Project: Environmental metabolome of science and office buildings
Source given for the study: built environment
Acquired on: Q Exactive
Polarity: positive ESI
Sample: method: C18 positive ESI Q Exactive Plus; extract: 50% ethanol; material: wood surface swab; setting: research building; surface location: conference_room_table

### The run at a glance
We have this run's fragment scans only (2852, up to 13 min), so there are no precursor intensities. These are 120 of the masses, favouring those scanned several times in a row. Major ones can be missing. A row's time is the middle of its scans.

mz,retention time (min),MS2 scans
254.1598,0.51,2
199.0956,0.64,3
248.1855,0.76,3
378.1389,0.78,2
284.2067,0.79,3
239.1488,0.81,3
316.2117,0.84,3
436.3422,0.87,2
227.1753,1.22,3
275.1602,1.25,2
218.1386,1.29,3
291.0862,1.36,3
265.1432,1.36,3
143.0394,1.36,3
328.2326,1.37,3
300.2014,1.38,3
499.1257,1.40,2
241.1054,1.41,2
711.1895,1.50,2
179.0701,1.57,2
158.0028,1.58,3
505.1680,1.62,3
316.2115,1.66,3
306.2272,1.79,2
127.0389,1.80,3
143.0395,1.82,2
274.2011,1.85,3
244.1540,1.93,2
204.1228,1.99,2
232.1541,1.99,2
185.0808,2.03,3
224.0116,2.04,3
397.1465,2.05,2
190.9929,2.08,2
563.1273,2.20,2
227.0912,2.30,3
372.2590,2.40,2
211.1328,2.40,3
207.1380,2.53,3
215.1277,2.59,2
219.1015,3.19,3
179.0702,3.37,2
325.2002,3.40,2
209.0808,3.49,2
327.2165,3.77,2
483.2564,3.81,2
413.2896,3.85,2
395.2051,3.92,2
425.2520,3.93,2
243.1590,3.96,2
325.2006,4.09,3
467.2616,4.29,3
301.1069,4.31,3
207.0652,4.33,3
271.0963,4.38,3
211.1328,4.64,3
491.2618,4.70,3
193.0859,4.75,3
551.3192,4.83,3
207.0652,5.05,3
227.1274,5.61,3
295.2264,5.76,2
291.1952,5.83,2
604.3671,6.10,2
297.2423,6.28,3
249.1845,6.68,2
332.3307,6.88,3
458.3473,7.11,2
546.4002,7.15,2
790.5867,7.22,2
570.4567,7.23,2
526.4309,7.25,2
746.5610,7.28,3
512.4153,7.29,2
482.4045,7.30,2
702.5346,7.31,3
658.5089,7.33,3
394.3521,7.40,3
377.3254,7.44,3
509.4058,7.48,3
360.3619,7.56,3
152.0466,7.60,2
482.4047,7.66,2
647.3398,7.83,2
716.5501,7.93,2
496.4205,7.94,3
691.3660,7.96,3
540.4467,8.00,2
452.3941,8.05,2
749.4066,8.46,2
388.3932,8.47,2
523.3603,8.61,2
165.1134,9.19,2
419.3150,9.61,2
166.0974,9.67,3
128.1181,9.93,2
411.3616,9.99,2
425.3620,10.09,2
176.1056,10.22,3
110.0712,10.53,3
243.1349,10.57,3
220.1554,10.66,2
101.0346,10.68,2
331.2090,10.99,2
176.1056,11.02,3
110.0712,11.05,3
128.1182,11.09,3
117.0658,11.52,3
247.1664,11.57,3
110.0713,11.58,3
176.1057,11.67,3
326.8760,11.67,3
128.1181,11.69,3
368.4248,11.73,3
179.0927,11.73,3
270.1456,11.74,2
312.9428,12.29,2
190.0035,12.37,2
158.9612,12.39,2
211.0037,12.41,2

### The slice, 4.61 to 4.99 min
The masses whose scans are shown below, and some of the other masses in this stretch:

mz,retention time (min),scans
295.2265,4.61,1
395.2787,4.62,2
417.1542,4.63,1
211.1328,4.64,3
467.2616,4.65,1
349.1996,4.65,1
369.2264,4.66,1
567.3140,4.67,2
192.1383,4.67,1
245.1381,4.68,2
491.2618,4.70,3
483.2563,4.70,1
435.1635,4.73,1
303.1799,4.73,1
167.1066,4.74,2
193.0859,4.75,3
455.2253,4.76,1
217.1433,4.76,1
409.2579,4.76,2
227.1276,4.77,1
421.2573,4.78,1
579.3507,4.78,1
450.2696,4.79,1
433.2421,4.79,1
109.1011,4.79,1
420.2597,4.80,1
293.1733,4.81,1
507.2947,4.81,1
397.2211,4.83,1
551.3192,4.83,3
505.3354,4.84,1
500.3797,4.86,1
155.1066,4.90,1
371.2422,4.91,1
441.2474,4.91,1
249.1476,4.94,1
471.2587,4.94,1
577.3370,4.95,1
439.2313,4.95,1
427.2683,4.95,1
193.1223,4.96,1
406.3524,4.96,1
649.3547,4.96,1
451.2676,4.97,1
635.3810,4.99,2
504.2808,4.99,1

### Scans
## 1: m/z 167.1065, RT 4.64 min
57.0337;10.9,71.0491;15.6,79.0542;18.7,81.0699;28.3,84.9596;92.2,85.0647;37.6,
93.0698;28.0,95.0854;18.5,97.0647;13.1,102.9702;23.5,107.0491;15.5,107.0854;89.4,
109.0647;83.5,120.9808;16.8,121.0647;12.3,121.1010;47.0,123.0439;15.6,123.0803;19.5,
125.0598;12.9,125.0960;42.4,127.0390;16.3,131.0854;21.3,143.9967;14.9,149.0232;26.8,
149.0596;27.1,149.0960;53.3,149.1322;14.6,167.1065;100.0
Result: The ion is C10H15O2+. Estimated probability 1.00.
Peaks:
  57.0337 = C3H5O+ (C7H10O lost)
  71.0491 = C4H7O+ (C6H8O lost)
  79.0542 = C6H7+ (C4H8O2 lost)
  81.0699 = C6H9+ (C4H6O2 lost)
  85.0647 = C5H9O+ (C5H6O lost)
  93.0698 = C7H9+ (C3H6O2 lost)
  95.0854 = C7H11+ (C3H4O2 lost)
  97.0647 = C6H9O+ (C4H6O lost)
  107.0491 = C7H7O+ (C3H8O lost)
  107.0854 = C8H11+ (C2H4O2 lost)
  109.0647 = C7H9O+ (C3H6O lost)
  121.0647 = C8H9O+ (C2H6O lost)
  121.1010 = C9H13+ (CH2O2 lost)
  123.0439 = C7H7O2+ (C3H8 lost)
  123.0803 = C8H11O+ (C2H4O lost)
  125.0598 = C7H9O2+ (C3H6 lost)
  125.0960 = C8H13O+ (C2H2O lost)
  131.0854 = C10H11+ (2 H2O lost)
  149.0960 = C10H13O+ (H2O lost)
  167.1065 = C10H15O2+ precursor

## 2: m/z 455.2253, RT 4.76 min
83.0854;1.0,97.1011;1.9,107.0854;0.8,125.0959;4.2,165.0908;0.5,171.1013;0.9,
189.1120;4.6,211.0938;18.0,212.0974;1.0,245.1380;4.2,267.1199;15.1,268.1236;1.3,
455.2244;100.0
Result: Best ion formula, uncertain: C21H36NaO9+.
Peaks:
  83.0854 = C6H11+
  97.1011 = C7H13+
  107.0854 = C8H11+
  125.0959 = C8H13O+
  171.1013 = C9H15O3+
  189.1120 = C9H17O4+
  211.0938 = C9H16NaO4+
  245.1380 = C12H21O5+
  267.1199 = C12H20NaO5+ (C9H16O4 lost)
  455.2244 = C21H36NaO9+ precursor

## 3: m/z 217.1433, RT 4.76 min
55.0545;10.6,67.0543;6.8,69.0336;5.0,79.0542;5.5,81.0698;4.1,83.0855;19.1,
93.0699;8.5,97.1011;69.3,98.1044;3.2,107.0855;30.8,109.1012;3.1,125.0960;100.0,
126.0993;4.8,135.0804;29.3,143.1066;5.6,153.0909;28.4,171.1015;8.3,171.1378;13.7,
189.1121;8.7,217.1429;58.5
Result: Tentatively azelaic acid monoethyl ester, CCOC(=O)CCCCCCCC(=O)O (C11H20O4, [M+H]+). Estimated probability 0.55.
Structure candidates for C11H20O4 [M+H]+, most likely first:
  azelaic acid monoethyl ester, CCOC(=O)CCCCCCCC(=O)O 0.55
  Undecanedioic acid, O=C(O)CCCCCCCCCC(=O)O 0.03
  not listed 0.42
Peaks:
  55.0545 = C4H7+ (C7H14O4 lost)
  67.0543 = C5H7+ (C6H14O4 lost)
  69.0336 = C4H5O+ (C7H16O3 lost)
  79.0542 = C6H7+
  81.0698 = C6H9+ (C5H12O4 lost)
  83.0855 = C6H11+ (C5H10O4 lost)
  93.0699 = C7H9+
  97.1011 = C7H13+ (C4H8O4 lost)
  107.0855 = C8H11+
  125.0960 = C8H13O+ (C3H8O3 lost)
  135.0804 = C9H11O+
  143.1066 = C8H15O2+ (C3H6O2 lost)
  153.0909 = C9H13O2+
  171.1015 = C9H15O3+ (C2H6O lost)
  171.1378 = C10H19O2+ (CH2O2 lost)
  189.1121 = C9H17O4+ (C2H4 lost)
  217.1429 = C11H21O4+ precursor

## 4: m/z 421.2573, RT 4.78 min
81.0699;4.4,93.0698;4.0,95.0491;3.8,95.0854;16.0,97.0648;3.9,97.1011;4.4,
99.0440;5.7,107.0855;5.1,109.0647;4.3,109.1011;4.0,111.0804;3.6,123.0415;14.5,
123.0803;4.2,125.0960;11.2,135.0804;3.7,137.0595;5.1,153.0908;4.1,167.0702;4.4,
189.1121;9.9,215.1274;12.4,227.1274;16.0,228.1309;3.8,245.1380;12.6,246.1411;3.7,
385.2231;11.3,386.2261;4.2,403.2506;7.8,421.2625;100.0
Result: By mass alone: 135.0804 C9H11O+, 125.0960 C8H13O+, 123.0803 C8H11O+, 111.0804 C7H11O+, 109.1011 C8H13+, 109.0647 C7H9O+, 107.0855 C8H11+, 99.0440 C5H7O2+, 97.1011 C7H13+, 97.0648 C6H9O+, 95.0854 C7H11+, 95.0491 C6H7O+, 93.0698 C7H9+, 81.0699 C6H9+.

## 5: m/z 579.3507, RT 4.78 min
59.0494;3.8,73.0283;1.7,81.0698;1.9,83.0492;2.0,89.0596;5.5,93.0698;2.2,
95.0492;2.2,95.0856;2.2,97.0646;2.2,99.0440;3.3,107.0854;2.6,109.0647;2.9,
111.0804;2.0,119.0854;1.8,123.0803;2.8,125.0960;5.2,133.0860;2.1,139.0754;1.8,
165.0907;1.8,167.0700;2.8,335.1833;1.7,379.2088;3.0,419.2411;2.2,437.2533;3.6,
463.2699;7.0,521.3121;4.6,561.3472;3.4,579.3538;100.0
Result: By mass alone: 139.0754 C8H11O2+, 133.0860 C6H13O3+, 125.0960 C8H13O+, 123.0803 C8H11O+, 119.0854 C9H11+, 111.0804 C7H11O+, 109.0647 C7H9O+, 107.0854 C8H11+, 99.0440 C5H7O2+, 97.0646 C6H9O+, 95.0856 C7H11+, 95.0492 C6H7O+, 93.0698 C7H9+, 89.0596 C4H9O2+, 83.0492 C5H7O+, 81.0698 C6H9+, 73.0283 C3H5O2+, 59.0494 C3H7O+. Possible markers: 133.0860 (polyethylene glycol unit), 89.0596 (polyethylene glycol unit). Tentative formulas, best first: C32H51O9+ 0.15; C30H52NaO9+ 0.09.

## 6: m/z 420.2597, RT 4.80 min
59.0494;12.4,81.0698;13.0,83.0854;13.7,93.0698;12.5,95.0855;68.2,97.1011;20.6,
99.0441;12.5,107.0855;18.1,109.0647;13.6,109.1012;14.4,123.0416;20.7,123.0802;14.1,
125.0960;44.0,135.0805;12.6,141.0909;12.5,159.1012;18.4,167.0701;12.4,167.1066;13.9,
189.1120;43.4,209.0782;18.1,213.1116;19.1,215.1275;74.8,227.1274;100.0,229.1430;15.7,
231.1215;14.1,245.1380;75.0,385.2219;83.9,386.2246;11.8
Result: Best ion formula, uncertain: C20H38NO8+.
Peaks:
  59.0494 = C3H7O+
  81.0698 = C6H9+
  83.0854 = C6H11+
  93.0698 = C7H9+
  95.0855 = C7H11+
  97.1011 = C7H13+
  99.0441 = C5H7O2+
  107.0855 = C8H11+
  109.0647 = C7H9O+
  109.1012 = C8H13+
  123.0802 = C8H11O+
  125.0960 = C8H13O+
  135.0805 = C9H11O+
  141.0909 = C8H13O2+
  159.1012 = C8H15O3+
  167.0701 = C9H11O3+
  167.1066 = C10H15O2+
  189.1120 = C9H17O4+
  213.1116 = C11H17O4+
  215.1275 = C11H19O4+
  227.1274 = C12H19O4+ (C8H19NO4 lost)
  229.1430 = C12H21O4+ (C8H17NO4 lost)
  245.1380 = C12H21O5+ (C8H17NO3 lost)
  385.2219 = C20H33O7+ (H2O + NH3 lost)

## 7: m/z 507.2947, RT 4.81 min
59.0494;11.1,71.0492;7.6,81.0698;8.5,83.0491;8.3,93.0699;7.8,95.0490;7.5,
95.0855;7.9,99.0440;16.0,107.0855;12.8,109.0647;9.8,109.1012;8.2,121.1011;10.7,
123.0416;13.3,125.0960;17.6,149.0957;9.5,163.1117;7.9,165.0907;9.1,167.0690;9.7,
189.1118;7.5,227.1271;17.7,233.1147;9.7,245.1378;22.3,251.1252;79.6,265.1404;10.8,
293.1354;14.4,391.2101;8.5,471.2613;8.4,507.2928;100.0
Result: By mass alone: 163.1117 C11H15O+, 149.0957 C10H13O+, 125.0960 C8H13O+, 121.1011 C9H13+, 109.1012 C8H13+, 109.0647 C7H9O+, 107.0855 C8H11+, 99.0440 C5H7O2+, 95.0855 C7H11+, 95.0490 C6H7O+, 93.0699 C7H9+, 83.0491 C5H7O+, 81.0698 C6H9+, 71.0492 C4H7O+, 59.0494 C3H7O+.

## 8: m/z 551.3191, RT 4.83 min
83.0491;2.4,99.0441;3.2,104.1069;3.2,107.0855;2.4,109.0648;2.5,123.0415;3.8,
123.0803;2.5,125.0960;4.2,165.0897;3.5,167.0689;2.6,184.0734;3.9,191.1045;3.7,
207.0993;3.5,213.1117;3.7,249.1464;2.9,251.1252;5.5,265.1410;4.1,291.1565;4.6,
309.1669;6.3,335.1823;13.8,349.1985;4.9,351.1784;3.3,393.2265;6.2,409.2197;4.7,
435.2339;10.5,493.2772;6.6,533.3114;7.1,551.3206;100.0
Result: Best ion formula, uncertain: C28H48NaO9+. Estimated probability 0.62.
Peaks:
  83.0491 = C5H7O+
  99.0441 = C5H7O2+
  107.0855 = C8H11+
  109.0648 = C7H9O+
  123.0415 = C5H8NaO2+
  123.0803 = C8H11O+
  125.0960 = C8H13O+
  191.1045 = C10H16NaO2+
  207.0993 = C10H16NaO3+
  213.1117 = C11H17O4+
  249.1464 = C13H22NaO3+
  251.1252 = C12H20NaO4+
  265.1410 = C13H22NaO4+
  291.1565 = C15H24NaO4+
  309.1669 = C15H26NaO5+
  335.1823 = C17H28NaO5+
  349.1985 = C18H30NaO5+
  351.1784 = C17H28NaO6+
  393.2265 = C22H33O6+
  409.2197 = C20H34NaO7+ (C8H14O2 lost)
  435.2339 = C22H36NaO7+ (C6H12O2 lost)
  493.2772 = C25H42NaO8+ (C3H6O lost)
  551.3206 = C28H48NaO9+ precursor

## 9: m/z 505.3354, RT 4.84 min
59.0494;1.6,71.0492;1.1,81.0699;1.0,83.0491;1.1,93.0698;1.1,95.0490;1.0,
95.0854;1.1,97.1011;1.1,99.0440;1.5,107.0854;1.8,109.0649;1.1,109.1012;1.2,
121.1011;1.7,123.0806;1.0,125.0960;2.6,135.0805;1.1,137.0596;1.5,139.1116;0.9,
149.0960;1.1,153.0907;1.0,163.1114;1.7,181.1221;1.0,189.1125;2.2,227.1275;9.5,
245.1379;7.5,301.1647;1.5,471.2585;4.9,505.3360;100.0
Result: Tentatively PPG (8), CC(O)COC(C)COC(C)COC(C)COC(C)COC(C)COC(C)COC(C)CO (C24H50O9, [M+Na]+). Another ion of the same compound would help confirm this. Estimated probability 0.63.
Peaks:
  59.0494 = C3H7O+
  71.0492 = C4H7O+
  81.0699 = C6H9+
  83.0491 = C5H7O+
  93.0698 = C7H9+
  95.0490 = C6H7O+
  95.0854 = C7H11+
  97.1011 = C7H13+
  99.0440 = C5H7O2+
  107.0854 = C8H11+
  109.0649 = C7H9O+
  109.1012 = C8H13+
  121.1011 = C9H13+
  123.0806 = C8H11O+
  125.0960 = C8H13O+
  135.0805 = C9H11O+
  137.0596 = C8H9O2+
  139.1116 = C9H15O+
  149.0960 = C10H13O+
  153.0907 = C9H13O2+
  163.1114 = C11H15O+
  181.1221 = C11H17O2+
  189.1125 = C9H17O4+
  227.1275 = C12H19O4+
  245.1379 = C12H21O5+
  505.3360 = C24H50NaO9+ precursor

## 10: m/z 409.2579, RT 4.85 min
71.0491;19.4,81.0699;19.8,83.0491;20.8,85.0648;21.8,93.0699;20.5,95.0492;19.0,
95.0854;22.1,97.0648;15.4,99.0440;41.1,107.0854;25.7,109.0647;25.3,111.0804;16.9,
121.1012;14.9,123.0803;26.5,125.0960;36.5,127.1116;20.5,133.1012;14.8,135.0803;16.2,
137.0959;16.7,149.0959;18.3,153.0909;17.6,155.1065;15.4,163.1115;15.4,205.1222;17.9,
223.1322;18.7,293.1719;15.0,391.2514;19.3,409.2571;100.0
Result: Tentative formulas, best first: C23H37O6+ 0.84. Under C23H37O6+: assigned product ions: 223.1322 C13H19O3+, 205.1222 C13H17O2+, 163.1115 C11H15O+, 155.1065 C9H15O2+, 153.0909 C9H13O2+, 149.0959 C10H13O+, 137.0959 C9H13O+, 135.0803 C9H11O+, 133.1012 C10H13+, 127.1116 C8H15O+, 125.0960 C8H13O+, 123.0803 C8H11O+, 121.1012 C9H13+, 111.0804 C7H11O+, 109.0647 C7H9O+, 107.0854 C8H11+, 99.0440 C5H7O2+, 97.0648 C6H9O+, 95.0854 C7H11+, 95.0492 C6H7O+, 93.0699 C7H9+, 85.0648 C5H9O+, 83.0491 C5H7O+, 81.0699 C6H9+, 71.0491 C4H7O+. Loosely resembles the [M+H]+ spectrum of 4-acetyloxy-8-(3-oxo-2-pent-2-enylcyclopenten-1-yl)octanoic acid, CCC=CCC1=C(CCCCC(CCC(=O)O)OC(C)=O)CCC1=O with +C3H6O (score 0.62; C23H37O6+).

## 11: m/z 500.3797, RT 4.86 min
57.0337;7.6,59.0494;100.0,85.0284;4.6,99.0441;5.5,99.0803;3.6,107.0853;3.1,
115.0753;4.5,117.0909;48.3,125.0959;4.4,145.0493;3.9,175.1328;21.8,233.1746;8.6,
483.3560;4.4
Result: Elutes with scan 9, and together they fit one molecule, C24H50O9, as [M+Na]+ there and [M+NH4]+ here. Tentatively PPG (8), CC(O)COC(C)COC(C)COC(C)COC(C)COC(C)COC(C)COC(C)CO (C24H50O9, [M+NH4]+). Estimated probability 0.58.
Structure candidates for C24H50O9 [M+NH4]+, most likely first:
  PPG (8), CC(O)COC(C)COC(C)COC(C)COC(C)COC(C)COC(C)COC(C)CO 0.58
  CC(O)COC(C)COC(C)COC(C)COCC(C)OCC(C)OCC(C)OCC(C)O 0.08
  not listed 0.34
Peaks:
  57.0337 = C3H5O+
  59.0494 = C3H7O+
  85.0284 = C4H5O2+
  99.0441 = C5H7O2+
  115.0753 = C6H11O2+
  117.0909 = C6H13O2+
  125.0959 = C8H13O+
  175.1328 = C9H19O3+
  233.1746 = C12H25O4+

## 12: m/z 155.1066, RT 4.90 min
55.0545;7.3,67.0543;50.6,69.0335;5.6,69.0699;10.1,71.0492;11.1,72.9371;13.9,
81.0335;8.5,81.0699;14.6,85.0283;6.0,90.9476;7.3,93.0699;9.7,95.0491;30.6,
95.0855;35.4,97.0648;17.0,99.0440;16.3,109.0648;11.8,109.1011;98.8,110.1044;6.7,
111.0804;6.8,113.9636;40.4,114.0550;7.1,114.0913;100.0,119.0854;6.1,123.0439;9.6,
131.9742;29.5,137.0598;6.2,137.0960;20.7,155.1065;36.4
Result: Likely formula C9H14O2 ([M+H]+, ion C9H15O2+). Estimated probability 0.88.
Structure candidates for C9H14O2 [M+H]+, most likely first:
  5-pent-1-enyloxolan-2-one, CCCC=CC1CCC(=O)O1 0.07
  not listed 0.93
Peaks:
  55.0545 = C4H7+ (C5H8O2 lost)
  67.0543 = C5H7+ (C4H8O2 lost)
  69.0335 = C4H5O+ (C5H10O lost)
  69.0699 = C5H9+ (C4H6O2 lost)
  71.0492 = C4H7O+ (C5H8O lost)
  81.0335 = C5H5O+ (C4H10O lost)
  81.0699 = C6H9+ (C3H6O2 lost)
  85.0283 = C4H5O2+ (C5H10 lost)
  93.0699 = C7H9+ (C2H6O2 lost)
  95.0491 = C6H7O+ (C3H8O lost)
  95.0855 = C7H11+ (C2H4O2 lost)
  97.0648 = C6H9O+ (C3H6O lost)
  99.0440 = C5H7O2+ (C4H8 lost)
  109.0648 = C7H9O+ (C2H6O lost)
  109.1011 = C8H13+ (CH2O2 lost)
  111.0804 = C7H11O+ (C2H4O lost)
  119.0854 = C9H11+ (2 H2O lost)
  137.0960 = C9H13O+ (H2O lost)
  155.1065 = C9H15O2+ precursor

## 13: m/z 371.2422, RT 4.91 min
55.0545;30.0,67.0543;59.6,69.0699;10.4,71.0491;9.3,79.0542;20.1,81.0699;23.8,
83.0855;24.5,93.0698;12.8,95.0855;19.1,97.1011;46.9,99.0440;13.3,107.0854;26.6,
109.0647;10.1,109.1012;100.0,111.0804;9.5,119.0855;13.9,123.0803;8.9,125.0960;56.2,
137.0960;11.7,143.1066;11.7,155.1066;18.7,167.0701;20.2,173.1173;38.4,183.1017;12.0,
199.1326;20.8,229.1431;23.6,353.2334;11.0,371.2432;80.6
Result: The ion is C20H35O6+. This scan alone may not settle the call. Estimated probability 0.96.
Peaks:
  55.0545 = C4H7+
  67.0543 = C5H7+
  69.0699 = C5H9+
  71.0491 = C4H7O+
  79.0542 = C6H7+
  81.0699 = C6H9+
  83.0855 = C6H11+
  93.0698 = C7H9+
  95.0855 = C7H11+
  97.1011 = C7H13+
  99.0440 = C5H7O2+
  107.0854 = C8H11+
  109.0647 = C7H9O+
  109.1012 = C8H13+
  111.0804 = C7H11O+
  119.0855 = C9H11+
  123.0803 = C8H11O+
  125.0960 = C8H13O+
  137.0960 = C9H13O+
  143.1066 = C8H15O2+
  155.1066 = C9H15O2+
  167.0701 = C9H11O3+
  173.1173 = C9H17O3+ (C11H18O3 lost)
  183.1017 = C10H15O3+ (C10H20O3 lost)
  199.1326 = C11H19O3+ (C9H16O3 lost)
  229.1431 = C12H21O4+ (C8H14O2 lost)
  371.2432 = C20H35O6+ precursor

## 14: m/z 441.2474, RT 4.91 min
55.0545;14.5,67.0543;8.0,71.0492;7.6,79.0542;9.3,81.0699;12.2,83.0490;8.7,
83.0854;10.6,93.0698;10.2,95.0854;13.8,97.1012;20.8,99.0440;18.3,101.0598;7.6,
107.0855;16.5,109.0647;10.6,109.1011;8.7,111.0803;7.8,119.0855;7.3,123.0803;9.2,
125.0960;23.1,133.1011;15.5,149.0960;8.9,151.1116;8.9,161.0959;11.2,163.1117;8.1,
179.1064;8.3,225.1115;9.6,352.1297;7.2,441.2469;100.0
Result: Best ion formula, uncertain: C21H38NaO8+. Another ion of the same compound would help confirm this. Estimated probability 0.70.
Peaks:
  55.0545 = C4H7+
  67.0543 = C5H7+
  71.0492 = C4H7O+
  79.0542 = C6H7+
  81.0699 = C6H9+
  83.0490 = C5H7O+
  83.0854 = C6H11+
  93.0698 = C7H9+
  95.0854 = C7H11+
  97.1012 = C7H13+
  99.0440 = C5H7O2+
  101.0598 = C5H9O2+
  107.0855 = C8H11+
  109.0647 = C7H9O+
  109.1011 = C8H13+
  111.0803 = C7H11O+
  119.0855 = C9H11+
  123.0803 = C8H11O+
  125.0960 = C8H13O+
  133.1011 = C10H13+
  149.0960 = C10H13O+
  151.1116 = C10H15O+
  161.0959 = C11H13O+
  163.1117 = C11H15O+
  179.1064 = C11H15O2+
  225.1115 = C12H17O4+
  441.2469 = C21H38NaO8+ precursor

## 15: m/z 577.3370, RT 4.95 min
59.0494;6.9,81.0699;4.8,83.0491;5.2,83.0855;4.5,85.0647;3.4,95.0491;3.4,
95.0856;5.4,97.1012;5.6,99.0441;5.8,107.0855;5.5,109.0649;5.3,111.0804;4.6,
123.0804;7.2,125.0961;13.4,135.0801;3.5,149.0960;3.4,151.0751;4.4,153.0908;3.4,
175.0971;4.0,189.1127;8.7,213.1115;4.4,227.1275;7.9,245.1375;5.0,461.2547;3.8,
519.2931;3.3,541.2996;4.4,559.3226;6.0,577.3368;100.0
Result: By mass alone: 149.0960 C10H13O+, 135.0801 C9H11O+, 125.0961 C8H13O+, 123.0804 C8H11O+, 111.0804 C7H11O+, 109.0649 C7H9O+, 107.0855 C8H11+, 99.0441 C5H7O2+, 97.1012 C7H13+, 95.0856 C7H11+, 95.0491 C6H7O+, 85.0647 C5H9O+, 83.0855 C6H11+, 83.0491 C5H7O+, 81.0699 C6H9+, 59.0494 C3H7O+.

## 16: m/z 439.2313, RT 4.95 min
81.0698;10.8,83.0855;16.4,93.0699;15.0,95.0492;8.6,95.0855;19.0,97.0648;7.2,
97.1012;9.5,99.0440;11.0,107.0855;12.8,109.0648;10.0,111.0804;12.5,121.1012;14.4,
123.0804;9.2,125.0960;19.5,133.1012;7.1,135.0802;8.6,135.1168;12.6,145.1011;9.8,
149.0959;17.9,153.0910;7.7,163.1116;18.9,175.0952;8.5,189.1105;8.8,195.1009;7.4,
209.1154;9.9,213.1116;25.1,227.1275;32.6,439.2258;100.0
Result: By mass alone: 163.1116 C11H15O+, 153.0910 C9H13O2+, 149.0959 C10H13O+, 145.1011 C11H13+, 135.1168 C10H15+, 135.0802 C9H11O+, 133.1012 C10H13+, 125.0960 C8H13O+, 123.0804 C8H11O+, 121.1012 C9H13+, 111.0804 C7H11O+, 109.0648 C7H9O+, 107.0855 C8H11+, 99.0440 C5H7O2+, 97.1012 C7H13+, 97.0648 C6H9O+, 95.0855 C7H11+, 95.0492 C6H7O+, 93.0699 C7H9+, 83.0855 C6H11+, 81.0698 C6H9+. Tentative formulas, best first: C23H35O8+ 0.28.

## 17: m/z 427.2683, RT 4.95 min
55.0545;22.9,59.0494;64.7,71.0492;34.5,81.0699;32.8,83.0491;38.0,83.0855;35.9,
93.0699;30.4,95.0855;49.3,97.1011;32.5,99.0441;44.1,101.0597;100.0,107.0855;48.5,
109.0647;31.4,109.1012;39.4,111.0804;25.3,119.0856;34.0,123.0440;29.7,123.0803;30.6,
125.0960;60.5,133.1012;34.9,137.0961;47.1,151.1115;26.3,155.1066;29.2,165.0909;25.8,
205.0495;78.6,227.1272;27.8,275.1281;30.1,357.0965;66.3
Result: Best ion formula, uncertain: C23H39O7+. Another ion of the same compound would help confirm this. Estimated probability 0.71.
Peaks:
  55.0545 = C4H7+
  59.0494 = C3H7O+
  71.0492 = C4H7O+
  81.0699 = C6H9+
  83.0491 = C5H7O+
  83.0855 = C6H11+
  93.0699 = C7H9+
  95.0855 = C7H11+
  97.1011 = C7H13+
  99.0441 = C5H7O2+
  101.0597 = C5H9O2+
  107.0855 = C8H11+
  109.0647 = C7H9O+
  109.1012 = C8H13+
  111.0804 = C7H11O+
  119.0856 = C9H11+
  123.0440 = C7H7O2+
  123.0803 = C8H11O+
  125.0960 = C8H13O+
  133.1012 = C10H13+
  137.0961 = C9H13O+
  151.1115 = C10H15O+
  155.1066 = C9H15O2+
  165.0909 = C10H13O2+
  205.0495 = C11H9O4+
  227.1272 = C12H19O4+

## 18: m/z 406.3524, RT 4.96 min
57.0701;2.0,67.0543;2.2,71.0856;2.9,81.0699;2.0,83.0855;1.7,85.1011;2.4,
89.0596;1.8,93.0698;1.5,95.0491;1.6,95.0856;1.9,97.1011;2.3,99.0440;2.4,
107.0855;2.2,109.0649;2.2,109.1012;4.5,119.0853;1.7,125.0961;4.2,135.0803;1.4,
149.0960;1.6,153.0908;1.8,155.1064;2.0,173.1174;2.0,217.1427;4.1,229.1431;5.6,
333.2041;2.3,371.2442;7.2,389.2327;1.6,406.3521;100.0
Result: By mass alone: 173.1174 C9H17O3+, 155.1064 C9H15O2+, 149.0960 C10H13O+, 135.0803 C9H11O+, 125.0961 C8H13O+, 119.0853 C9H11+, 109.1012 C8H13+, 109.0649 C7H9O+, 107.0855 C8H11+, 99.0440 C5H7O2+, 97.1011 C7H13+, 95.0856 C7H11+, 95.0491 C6H7O+, 93.0698 C7H9+, 89.0596 C4H9O2+, 85.1011 C6H13+, 83.0855 C6H11+, 81.0699 C6H9+, 71.0856 C5H11+, 67.0543 C5H7+, 57.0701 C4H9+. Possible markers: 89.0596 (polyethylene glycol unit).

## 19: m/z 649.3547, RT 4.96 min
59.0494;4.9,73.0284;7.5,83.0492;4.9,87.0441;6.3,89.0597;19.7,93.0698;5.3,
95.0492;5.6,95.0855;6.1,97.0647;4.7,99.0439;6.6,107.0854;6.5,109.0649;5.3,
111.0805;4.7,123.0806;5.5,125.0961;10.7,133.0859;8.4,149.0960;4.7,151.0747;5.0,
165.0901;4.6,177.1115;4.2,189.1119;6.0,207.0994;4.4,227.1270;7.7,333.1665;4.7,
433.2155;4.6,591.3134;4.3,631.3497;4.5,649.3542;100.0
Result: By mass alone: 149.0960 C10H13O+, 133.0859 C6H13O3+, 125.0961 C8H13O+, 123.0806 C8H11O+, 111.0805 C7H11O+, 109.0649 C7H9O+, 107.0854 C8H11+, 99.0439 C5H7O2+, 97.0647 C6H9O+, 95.0855 C7H11+, 95.0492 C6H7O+, 93.0698 C7H9+, 89.0597 C4H9O2+, 87.0441 C4H7O2+, 83.0492 C5H7O+, 73.0284 C3H5O2+, 59.0494 C3H7O+. Possible markers: 133.0859 (polyethylene glycol unit), 89.0597 (polyethylene glycol unit). Tentative formulas, best first: C33H54NaO11+ 0.28.

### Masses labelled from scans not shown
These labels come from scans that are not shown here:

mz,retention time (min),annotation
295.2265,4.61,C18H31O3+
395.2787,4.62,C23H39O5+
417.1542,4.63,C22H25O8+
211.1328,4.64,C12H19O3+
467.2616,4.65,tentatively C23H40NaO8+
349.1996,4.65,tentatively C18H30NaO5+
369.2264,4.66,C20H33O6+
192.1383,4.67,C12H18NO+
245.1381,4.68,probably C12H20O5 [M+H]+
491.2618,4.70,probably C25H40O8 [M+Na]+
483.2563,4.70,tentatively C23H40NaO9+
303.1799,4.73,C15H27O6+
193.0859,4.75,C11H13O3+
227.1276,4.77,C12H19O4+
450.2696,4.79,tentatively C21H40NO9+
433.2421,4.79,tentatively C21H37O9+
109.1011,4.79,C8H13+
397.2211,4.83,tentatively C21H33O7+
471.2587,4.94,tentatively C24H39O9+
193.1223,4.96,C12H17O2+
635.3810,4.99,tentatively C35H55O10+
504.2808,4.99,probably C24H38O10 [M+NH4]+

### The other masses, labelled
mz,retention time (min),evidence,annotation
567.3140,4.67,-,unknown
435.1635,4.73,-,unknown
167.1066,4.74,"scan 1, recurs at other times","C10H15O2+ (perhaps background, or a peak's tail)"
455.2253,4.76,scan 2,tentatively C21H36NaO9+
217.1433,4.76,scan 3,"tentatively azelaic acid monoethyl ester, C11H20O4 [M+H]+"
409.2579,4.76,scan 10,unknown
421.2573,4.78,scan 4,unknown
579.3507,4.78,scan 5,unknown
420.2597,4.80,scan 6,tentatively C20H38NO8+
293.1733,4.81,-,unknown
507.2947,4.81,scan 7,unknown
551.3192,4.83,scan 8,tentatively C28H48NaO9+
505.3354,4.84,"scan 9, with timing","probably [M+Na]+ of the molecule that gives 500.3797 (tentatively PPG (8)), usually a lab contaminant"
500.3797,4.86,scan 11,"tentatively PPG (8), C24H50O9 [M+NH4]+, usually a lab contaminant"
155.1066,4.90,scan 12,probably C9H14O2 [M+H]+
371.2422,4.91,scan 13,probably C20H35O6+
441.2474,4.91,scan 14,tentatively C21H38NaO8+
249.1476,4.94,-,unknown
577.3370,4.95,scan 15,unknown
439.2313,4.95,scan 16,unknown
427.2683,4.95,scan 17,tentatively C23H39O7+
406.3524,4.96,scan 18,unknown
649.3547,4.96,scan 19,unknown
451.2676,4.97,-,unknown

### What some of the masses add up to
- At 4.86 min, 2 masses probably come from one molecule, tentatively PPG (8) (C24H50O9), usually a lab contaminant: 500.3797 [M+NH4]+ and 505.3354 [M+Na]+.